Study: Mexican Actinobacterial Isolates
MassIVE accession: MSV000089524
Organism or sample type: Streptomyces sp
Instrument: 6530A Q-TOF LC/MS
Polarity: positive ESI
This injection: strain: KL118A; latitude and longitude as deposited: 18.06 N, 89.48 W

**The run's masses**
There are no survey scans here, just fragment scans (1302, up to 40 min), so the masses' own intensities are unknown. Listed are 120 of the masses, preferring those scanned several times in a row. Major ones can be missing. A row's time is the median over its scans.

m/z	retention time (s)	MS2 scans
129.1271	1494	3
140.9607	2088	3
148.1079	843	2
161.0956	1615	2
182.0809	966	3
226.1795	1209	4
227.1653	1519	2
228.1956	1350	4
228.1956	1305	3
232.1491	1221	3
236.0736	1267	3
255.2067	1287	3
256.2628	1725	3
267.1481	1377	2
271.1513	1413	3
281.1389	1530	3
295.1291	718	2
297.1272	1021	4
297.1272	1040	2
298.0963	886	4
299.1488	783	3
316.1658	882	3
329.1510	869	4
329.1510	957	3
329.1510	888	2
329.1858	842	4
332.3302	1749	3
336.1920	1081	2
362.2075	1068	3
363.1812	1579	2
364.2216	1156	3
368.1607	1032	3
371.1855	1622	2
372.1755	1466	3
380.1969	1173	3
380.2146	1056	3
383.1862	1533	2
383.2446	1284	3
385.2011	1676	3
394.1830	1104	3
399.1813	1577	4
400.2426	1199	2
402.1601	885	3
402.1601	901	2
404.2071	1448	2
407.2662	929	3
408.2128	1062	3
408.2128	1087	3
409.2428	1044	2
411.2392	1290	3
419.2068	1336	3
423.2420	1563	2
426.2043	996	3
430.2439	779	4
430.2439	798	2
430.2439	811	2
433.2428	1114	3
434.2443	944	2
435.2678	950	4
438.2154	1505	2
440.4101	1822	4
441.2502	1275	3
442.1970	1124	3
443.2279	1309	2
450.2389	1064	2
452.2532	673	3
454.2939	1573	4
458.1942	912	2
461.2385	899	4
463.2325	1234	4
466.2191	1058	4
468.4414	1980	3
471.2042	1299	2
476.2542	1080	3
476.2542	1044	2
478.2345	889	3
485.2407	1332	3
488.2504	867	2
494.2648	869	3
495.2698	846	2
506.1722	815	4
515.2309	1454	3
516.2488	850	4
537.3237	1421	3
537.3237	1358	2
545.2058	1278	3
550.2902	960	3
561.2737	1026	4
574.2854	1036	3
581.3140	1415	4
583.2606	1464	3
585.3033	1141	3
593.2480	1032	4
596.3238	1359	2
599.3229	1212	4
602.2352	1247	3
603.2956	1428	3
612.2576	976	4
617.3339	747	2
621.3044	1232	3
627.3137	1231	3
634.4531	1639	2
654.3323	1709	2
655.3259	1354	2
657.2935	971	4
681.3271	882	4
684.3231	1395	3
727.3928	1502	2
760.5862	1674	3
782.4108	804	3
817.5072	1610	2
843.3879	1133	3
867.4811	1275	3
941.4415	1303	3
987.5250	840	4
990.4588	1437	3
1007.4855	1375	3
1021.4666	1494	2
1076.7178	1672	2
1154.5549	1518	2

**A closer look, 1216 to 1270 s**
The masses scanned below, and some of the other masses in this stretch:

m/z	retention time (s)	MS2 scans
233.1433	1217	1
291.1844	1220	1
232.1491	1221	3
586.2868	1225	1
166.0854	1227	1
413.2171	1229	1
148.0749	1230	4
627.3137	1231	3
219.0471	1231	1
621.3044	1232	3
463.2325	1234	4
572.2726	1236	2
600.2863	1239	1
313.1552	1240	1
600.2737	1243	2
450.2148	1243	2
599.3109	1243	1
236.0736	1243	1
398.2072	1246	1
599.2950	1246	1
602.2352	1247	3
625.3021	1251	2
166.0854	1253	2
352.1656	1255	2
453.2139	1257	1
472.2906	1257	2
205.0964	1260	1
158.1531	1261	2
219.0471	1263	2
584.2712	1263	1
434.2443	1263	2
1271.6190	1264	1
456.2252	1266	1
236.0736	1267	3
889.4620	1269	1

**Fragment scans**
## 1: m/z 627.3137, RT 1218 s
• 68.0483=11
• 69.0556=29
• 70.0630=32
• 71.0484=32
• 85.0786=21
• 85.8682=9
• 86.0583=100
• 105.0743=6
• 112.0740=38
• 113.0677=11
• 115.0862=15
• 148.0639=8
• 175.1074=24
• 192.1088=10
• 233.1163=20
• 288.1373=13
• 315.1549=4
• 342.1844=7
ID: Fragments with one fitting formula: 115.0862 C5H11N2O+, 86.0583 C4H8NO+, 70.0630 C4H8N+. Commonly read as 70.0630 (proline immonium), though other structures fit. Candidate ion formulas, none certain: C26H43N8O10+ 0.08.

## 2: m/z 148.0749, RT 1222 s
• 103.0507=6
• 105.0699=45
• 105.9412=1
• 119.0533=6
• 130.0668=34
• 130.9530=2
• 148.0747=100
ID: Ion formula C9H10NO+; adduct and structure open. This scan alone may not settle the call.

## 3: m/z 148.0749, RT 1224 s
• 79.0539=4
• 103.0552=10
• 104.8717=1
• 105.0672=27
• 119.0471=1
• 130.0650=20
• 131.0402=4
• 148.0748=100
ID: Ion formula C9H10NO+; adduct and structure open. Estimated probability 1.00.
Peaks:
  148.0748: C9H10NO+ precursor
  130.0650: C9H8N+ (loss of H2O)
  119.0471: C8H7O+ (loss of CH3N)
  103.0552: C8H7+ (loss of CH3NO)
  79.0539: C6H7+ (loss of C3H3NO)

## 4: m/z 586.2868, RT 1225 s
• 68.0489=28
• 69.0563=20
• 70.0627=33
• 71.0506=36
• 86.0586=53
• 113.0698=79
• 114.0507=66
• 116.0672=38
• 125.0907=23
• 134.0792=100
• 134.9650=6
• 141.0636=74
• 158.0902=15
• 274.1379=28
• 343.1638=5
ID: Likely formula C29H39N5O8 ([M+H]+, ion C29H40N5O8+). Estimated probability 0.79.
Possible structures for C29H39N5O8 [M+H]+ (probability):
  CC(C)CC(NC(=O)C1Cc2cc(ccc2O)-c2ccc(O)c(c2)CC(N)C(=O)NC(CC(O)CN)C(=O)N1)C(=O)O (in silico), p=0.14
  none of these, p=0.86
Peaks:
  274.1379: C11H20N3O5+
  158.0902: C6H12N3O2+
  134.0792: C5H12NO3+
  113.0698: C5H9N2O+
  86.0586: C4H8NO+
  68.0489: C4H6N+

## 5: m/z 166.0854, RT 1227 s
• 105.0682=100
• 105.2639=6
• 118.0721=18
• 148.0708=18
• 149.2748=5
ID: Best ion formula, uncertain: C9H12NO2+. Estimated probability 0.63.
Peaks:
  105.0682: C8H9+ (loss of CH3NO2)

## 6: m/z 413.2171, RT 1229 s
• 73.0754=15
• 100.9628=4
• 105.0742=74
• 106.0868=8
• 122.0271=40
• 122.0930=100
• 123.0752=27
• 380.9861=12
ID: Fragments with one fitting formula: 106.0868 C4H12NO2+, 73.0754 C3H9N2+.

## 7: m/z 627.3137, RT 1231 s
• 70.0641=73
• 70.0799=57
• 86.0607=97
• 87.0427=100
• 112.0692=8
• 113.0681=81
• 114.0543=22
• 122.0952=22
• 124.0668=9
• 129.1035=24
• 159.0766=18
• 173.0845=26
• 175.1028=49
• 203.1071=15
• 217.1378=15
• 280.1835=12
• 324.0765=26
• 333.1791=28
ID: Fragments with one fitting formula: 87.0427 C4H7O2+, 86.0607 C4H8NO+, 70.0641 C4H8N+. Commonly read as 70.0641 (proline immonium), though other structures fit.

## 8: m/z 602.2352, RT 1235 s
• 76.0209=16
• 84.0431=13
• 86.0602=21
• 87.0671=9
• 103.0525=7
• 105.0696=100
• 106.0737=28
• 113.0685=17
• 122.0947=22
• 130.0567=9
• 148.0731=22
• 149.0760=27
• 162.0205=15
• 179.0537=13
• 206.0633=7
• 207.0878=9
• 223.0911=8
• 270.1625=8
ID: Fragments with one fitting formula: 86.0602 C4H8NO+.

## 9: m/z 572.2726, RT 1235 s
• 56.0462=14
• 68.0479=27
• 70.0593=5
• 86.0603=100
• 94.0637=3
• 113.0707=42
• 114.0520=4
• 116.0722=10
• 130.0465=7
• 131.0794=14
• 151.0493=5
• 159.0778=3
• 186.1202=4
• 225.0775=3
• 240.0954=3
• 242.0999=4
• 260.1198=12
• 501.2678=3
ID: Fragments with one fitting formula: 113.0707 C5H9N2O+, 86.0603 C4H8NO+.

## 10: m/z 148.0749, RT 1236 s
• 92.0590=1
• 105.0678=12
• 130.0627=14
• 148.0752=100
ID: Best ion formula, uncertain: C9H10NO+. Estimated probability 0.64.
Possible structures for C9H9NO [M+H]+ (probability):
  2-phenylpropanenitrile oxide, CC(C#[N+][O-])c1ccccc1, p=0.04
  2-phenylethyl isocyanate, O=C=NCCc1ccccc1, p=0.04
  7-isocyanato-5-methylcyclohepta-1,2,4-triene, CC1=CC=C=CC(N=C=O)C1, p=0.03
  none of these, p=0.89
Peaks:
  148.0752: C9H10NO+ precursor
  130.0627: C9H8N+ (loss of H2O)
  105.0678: C8H9+ (loss of HNCO)

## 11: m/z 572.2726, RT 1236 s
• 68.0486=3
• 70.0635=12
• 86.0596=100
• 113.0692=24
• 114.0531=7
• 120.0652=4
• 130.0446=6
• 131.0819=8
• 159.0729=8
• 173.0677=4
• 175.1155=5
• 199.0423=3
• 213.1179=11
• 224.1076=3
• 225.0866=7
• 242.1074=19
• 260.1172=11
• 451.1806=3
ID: Fragments with one fitting formula: 86.0596 C4H8NO+, 70.0635 C4H8N+.

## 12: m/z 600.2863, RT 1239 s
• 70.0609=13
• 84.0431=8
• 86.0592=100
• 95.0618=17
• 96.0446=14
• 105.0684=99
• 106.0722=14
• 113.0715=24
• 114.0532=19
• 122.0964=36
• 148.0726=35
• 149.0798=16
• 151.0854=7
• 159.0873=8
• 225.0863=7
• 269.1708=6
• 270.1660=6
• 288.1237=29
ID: Fragments with one fitting formula: 122.0964 C8H12N+, 113.0715 C5H9N2O+, 86.0592 C4H8NO+.

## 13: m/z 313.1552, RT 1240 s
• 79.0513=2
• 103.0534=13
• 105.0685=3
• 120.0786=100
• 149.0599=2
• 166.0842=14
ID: [M+H]+ of C18H20N2O3: Phe-Phe, NC(Cc1ccccc1)C(=O)NC(Cc1ccccc1)C(=O)O, or an isomer much like it. Estimated probability 0.96. Likely class: Carboxylic acids and derivatives.
Peaks:
  166.0842: C9H12NO2+
  120.0786: C8H10N+
  103.0534: C8H7+

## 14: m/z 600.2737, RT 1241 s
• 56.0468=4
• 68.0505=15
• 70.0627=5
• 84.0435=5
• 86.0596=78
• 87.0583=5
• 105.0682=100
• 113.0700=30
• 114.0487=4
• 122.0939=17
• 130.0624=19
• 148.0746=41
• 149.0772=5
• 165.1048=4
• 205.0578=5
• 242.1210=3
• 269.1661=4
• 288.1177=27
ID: Fragments with one fitting formula: 86.0596 C4H8NO+, 68.0505 C4H6N+.

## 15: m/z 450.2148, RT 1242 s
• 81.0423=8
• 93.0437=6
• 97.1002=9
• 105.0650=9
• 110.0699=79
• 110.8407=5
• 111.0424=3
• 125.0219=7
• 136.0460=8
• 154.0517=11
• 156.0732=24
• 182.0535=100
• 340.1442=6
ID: Fragments with one fitting formula: 97.1002 C7H13+.

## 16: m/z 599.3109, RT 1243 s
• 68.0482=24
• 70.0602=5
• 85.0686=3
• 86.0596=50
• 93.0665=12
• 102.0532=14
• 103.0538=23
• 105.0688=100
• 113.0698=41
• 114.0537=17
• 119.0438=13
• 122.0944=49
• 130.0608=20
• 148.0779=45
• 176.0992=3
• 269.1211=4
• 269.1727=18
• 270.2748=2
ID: Fragments with one fitting formula: 102.0532 C4H8NO2+, 86.0596 C4H8NO+.

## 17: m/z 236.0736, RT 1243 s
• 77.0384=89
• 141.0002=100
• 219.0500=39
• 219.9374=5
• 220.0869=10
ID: Ion formula C12H14NO2S+; adduct and structure open. Estimated probability 0.99. Likely class: Benzene and substituted derivatives.
Peaks:
  141.0002: C6H5O2S+ (loss of C6H9N)
  77.0384: C6H5+

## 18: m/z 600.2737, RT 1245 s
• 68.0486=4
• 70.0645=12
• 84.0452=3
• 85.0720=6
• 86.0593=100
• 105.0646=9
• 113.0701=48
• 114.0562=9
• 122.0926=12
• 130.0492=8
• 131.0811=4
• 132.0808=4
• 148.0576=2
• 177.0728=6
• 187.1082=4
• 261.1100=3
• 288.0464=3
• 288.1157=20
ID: Fragments with one fitting formula: 86.0593 C4H8NO+, 70.0645 C4H8N+.

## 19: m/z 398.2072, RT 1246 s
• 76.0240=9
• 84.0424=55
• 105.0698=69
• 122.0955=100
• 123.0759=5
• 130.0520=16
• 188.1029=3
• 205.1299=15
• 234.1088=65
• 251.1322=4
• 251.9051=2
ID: Likely formula C22H27N3O4 ([M+H]+, ion C22H28N3O4+). Estimated probability 0.83.
Peaks:
  234.1088: C13H16NO3+
  123.0759: C3H11N2O3+
  122.0955: C8H12N+
  105.0698: C8H9+
  84.0424: C4H6NO+

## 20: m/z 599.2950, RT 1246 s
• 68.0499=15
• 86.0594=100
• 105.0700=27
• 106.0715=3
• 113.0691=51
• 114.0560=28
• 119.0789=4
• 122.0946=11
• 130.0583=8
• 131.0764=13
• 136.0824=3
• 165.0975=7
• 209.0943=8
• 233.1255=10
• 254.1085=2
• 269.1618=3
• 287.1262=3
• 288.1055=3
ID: Fragments with one fitting formula: 114.0560 C5H8NO2+, 86.0594 C4H8NO+, 68.0499 C4H6N+.

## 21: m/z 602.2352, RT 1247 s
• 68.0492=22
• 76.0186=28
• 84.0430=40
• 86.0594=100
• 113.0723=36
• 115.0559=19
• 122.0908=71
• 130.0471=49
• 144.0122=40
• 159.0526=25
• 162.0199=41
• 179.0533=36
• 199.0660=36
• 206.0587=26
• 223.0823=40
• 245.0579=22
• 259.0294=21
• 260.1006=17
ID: Fragments with one fitting formula: 86.0594 C4H8NO+.

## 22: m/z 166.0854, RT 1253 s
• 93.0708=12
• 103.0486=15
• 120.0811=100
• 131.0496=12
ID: Best structure, with high confidence: Phenylalanine, NC(Cc1ccccc1)C(=O)O (C9H11NO2, [M+H]+). Estimated probability 0.94. Likely class: Carboxylic acids and derivatives.
Possible structures for C9H11NO2 [M+H]+ (probability):
  Phenylalanine, NC(Cc1ccccc1)C(=O)O, p=0.94
  none of these, p=0.06
Peaks:
  131.0496: C9H7O+ (loss of H2O + NH3)
  120.0811: C8H10N+ phenylalanine immonium
  93.0708: C7H9+ (*Cc1ccccc1)

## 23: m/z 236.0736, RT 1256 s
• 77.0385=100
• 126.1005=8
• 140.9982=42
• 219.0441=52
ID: Ion formula C12H14NO2S+; adduct and structure open. Estimated probability 0.99.
Peaks:
  219.0441: C12H11O2S+ (loss of NH3)
  140.9982: C6H5O2S+ (loss of C6H9N)
  77.0385: C6H5+

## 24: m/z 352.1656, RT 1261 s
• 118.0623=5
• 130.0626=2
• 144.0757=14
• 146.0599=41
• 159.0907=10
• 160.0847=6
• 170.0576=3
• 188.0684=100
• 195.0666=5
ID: Tentatively H-phe-trp-oh, NC(Cc1ccccc1)C(=O)NC(Cc1c[nH]c2ccccc12)C(=O)O or a related isomer (C20H21N3O3, [M+H]+). Estimated probability 0.59.
Possible structures for C20H21N3O3 [M+H]+ (probability):
  H-phe-trp-oh, NC(Cc1ccccc1)C(=O)NC(Cc1c[nH]c2ccccc12)C(=O)O, p=0.13
  none of these, p=0.87
Peaks:
  188.0684: C11H10NO2+
  160.0847: C9H10N3+
  159.0907: C10H11N2+
  146.0599: C9H8NO+
  144.0757: C5H10N3O2+

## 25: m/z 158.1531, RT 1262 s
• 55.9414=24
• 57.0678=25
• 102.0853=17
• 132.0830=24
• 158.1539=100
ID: Best ion formula, uncertain: C9H20NO+.

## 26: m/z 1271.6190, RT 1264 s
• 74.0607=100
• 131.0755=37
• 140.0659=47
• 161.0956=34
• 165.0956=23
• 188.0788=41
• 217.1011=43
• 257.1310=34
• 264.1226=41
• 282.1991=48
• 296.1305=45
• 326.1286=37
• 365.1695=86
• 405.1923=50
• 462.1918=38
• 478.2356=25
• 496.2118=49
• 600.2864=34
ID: Fragments with one fitting formula: 74.0607 C3H8NO+.

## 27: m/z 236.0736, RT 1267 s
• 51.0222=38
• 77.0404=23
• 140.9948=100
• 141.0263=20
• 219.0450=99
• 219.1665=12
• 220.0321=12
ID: Ion formula C12H14NO2S+; adduct and structure open. Estimated probability 0.98. Likely class: Benzene and substituted derivatives. This scan alone may not settle the call.
Peaks:
  219.0450: C12H11O2S+ (loss of NH3)
  77.0404: C3H9S+
  51.0222: C4H3+

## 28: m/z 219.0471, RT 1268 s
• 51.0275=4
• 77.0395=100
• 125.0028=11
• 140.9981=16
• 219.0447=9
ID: Best structure, with high confidence: Diphenylsulfone, O=S(=O)(c1ccccc1)c1ccccc1 (C12H10O2S, [M+H]+). Estimated probability 0.92. Likely class: Benzene and substituted derivatives.
Possible structures for C12H10O2S [M+H]+ (probability):
  Diphenylsulfone, O=S(=O)(c1ccccc1)c1ccccc1, p=0.92
  none of these, p=0.08
Peaks:
  219.0447: C12H11O2S+ precursor
  140.9981: C6H5O2S+ (*S(=O)(=O)c1ccccc1)
  77.0395: C6H5+ phenyl

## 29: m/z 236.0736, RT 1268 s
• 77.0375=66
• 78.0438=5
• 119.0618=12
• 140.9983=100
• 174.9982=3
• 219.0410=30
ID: Appears at about the same time as scan 28, and the two masses fit one molecule, C12H10O2S, as [M+H]+ there and [M+NH4]+ here. So this ion is probably C12H14NO2S+.
Peaks:
  140.9983: C6H5O2S+ (loss of C6H9N)
  77.0375: C6H5+

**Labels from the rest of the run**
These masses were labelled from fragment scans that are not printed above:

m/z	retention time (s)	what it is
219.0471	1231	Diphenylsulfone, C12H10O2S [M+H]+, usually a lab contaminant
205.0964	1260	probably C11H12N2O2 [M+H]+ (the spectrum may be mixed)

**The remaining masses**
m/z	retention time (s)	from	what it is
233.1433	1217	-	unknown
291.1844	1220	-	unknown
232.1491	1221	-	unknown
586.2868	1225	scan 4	probably C29H39N5O8 [M+H]+
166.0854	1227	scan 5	tentatively C9H12NO2+
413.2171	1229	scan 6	unknown
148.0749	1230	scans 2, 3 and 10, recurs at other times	probably C9H10NO+ (perhaps background, or a peak's tail)
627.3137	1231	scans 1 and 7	unknown
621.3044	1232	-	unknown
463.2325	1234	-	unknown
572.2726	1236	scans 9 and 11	unknown
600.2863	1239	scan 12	unknown
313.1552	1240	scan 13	Phe-Phe or an isomer, C18H20N2O3 [M+H]+
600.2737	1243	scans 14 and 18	unknown
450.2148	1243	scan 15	unknown
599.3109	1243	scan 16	unknown
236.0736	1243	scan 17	C12H14NO2S+
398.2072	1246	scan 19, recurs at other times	probably C22H27N3O4 [M+H]+ (perhaps background, or a peak's tail)
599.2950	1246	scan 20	unknown
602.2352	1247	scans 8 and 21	unknown
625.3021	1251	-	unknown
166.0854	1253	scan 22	Phenylalanine, C9H11NO2 [M+H]+
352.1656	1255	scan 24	tentatively H-phe-trp-oh or an isomer, C20H21N3O3 [M+H]+
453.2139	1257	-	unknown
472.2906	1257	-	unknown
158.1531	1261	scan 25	tentatively C9H20NO+
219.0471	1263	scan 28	Diphenylsulfone, C12H10O2S [M+H]+, usually a lab contaminant
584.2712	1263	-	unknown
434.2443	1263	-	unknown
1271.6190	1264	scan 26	unknown
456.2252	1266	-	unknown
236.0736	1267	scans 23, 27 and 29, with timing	probably [M+NH4]+ of the molecule that gives 219.0471 (Diphenylsulfone), usually a lab contaminant
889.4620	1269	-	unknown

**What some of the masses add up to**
- At 1263 s, 2 masses probably come from one molecule, Diphenylsulfone (C12H10O2S), usually a lab contaminant: 219.0471 [M+H]+ and 236.0736 [M+NH4]+.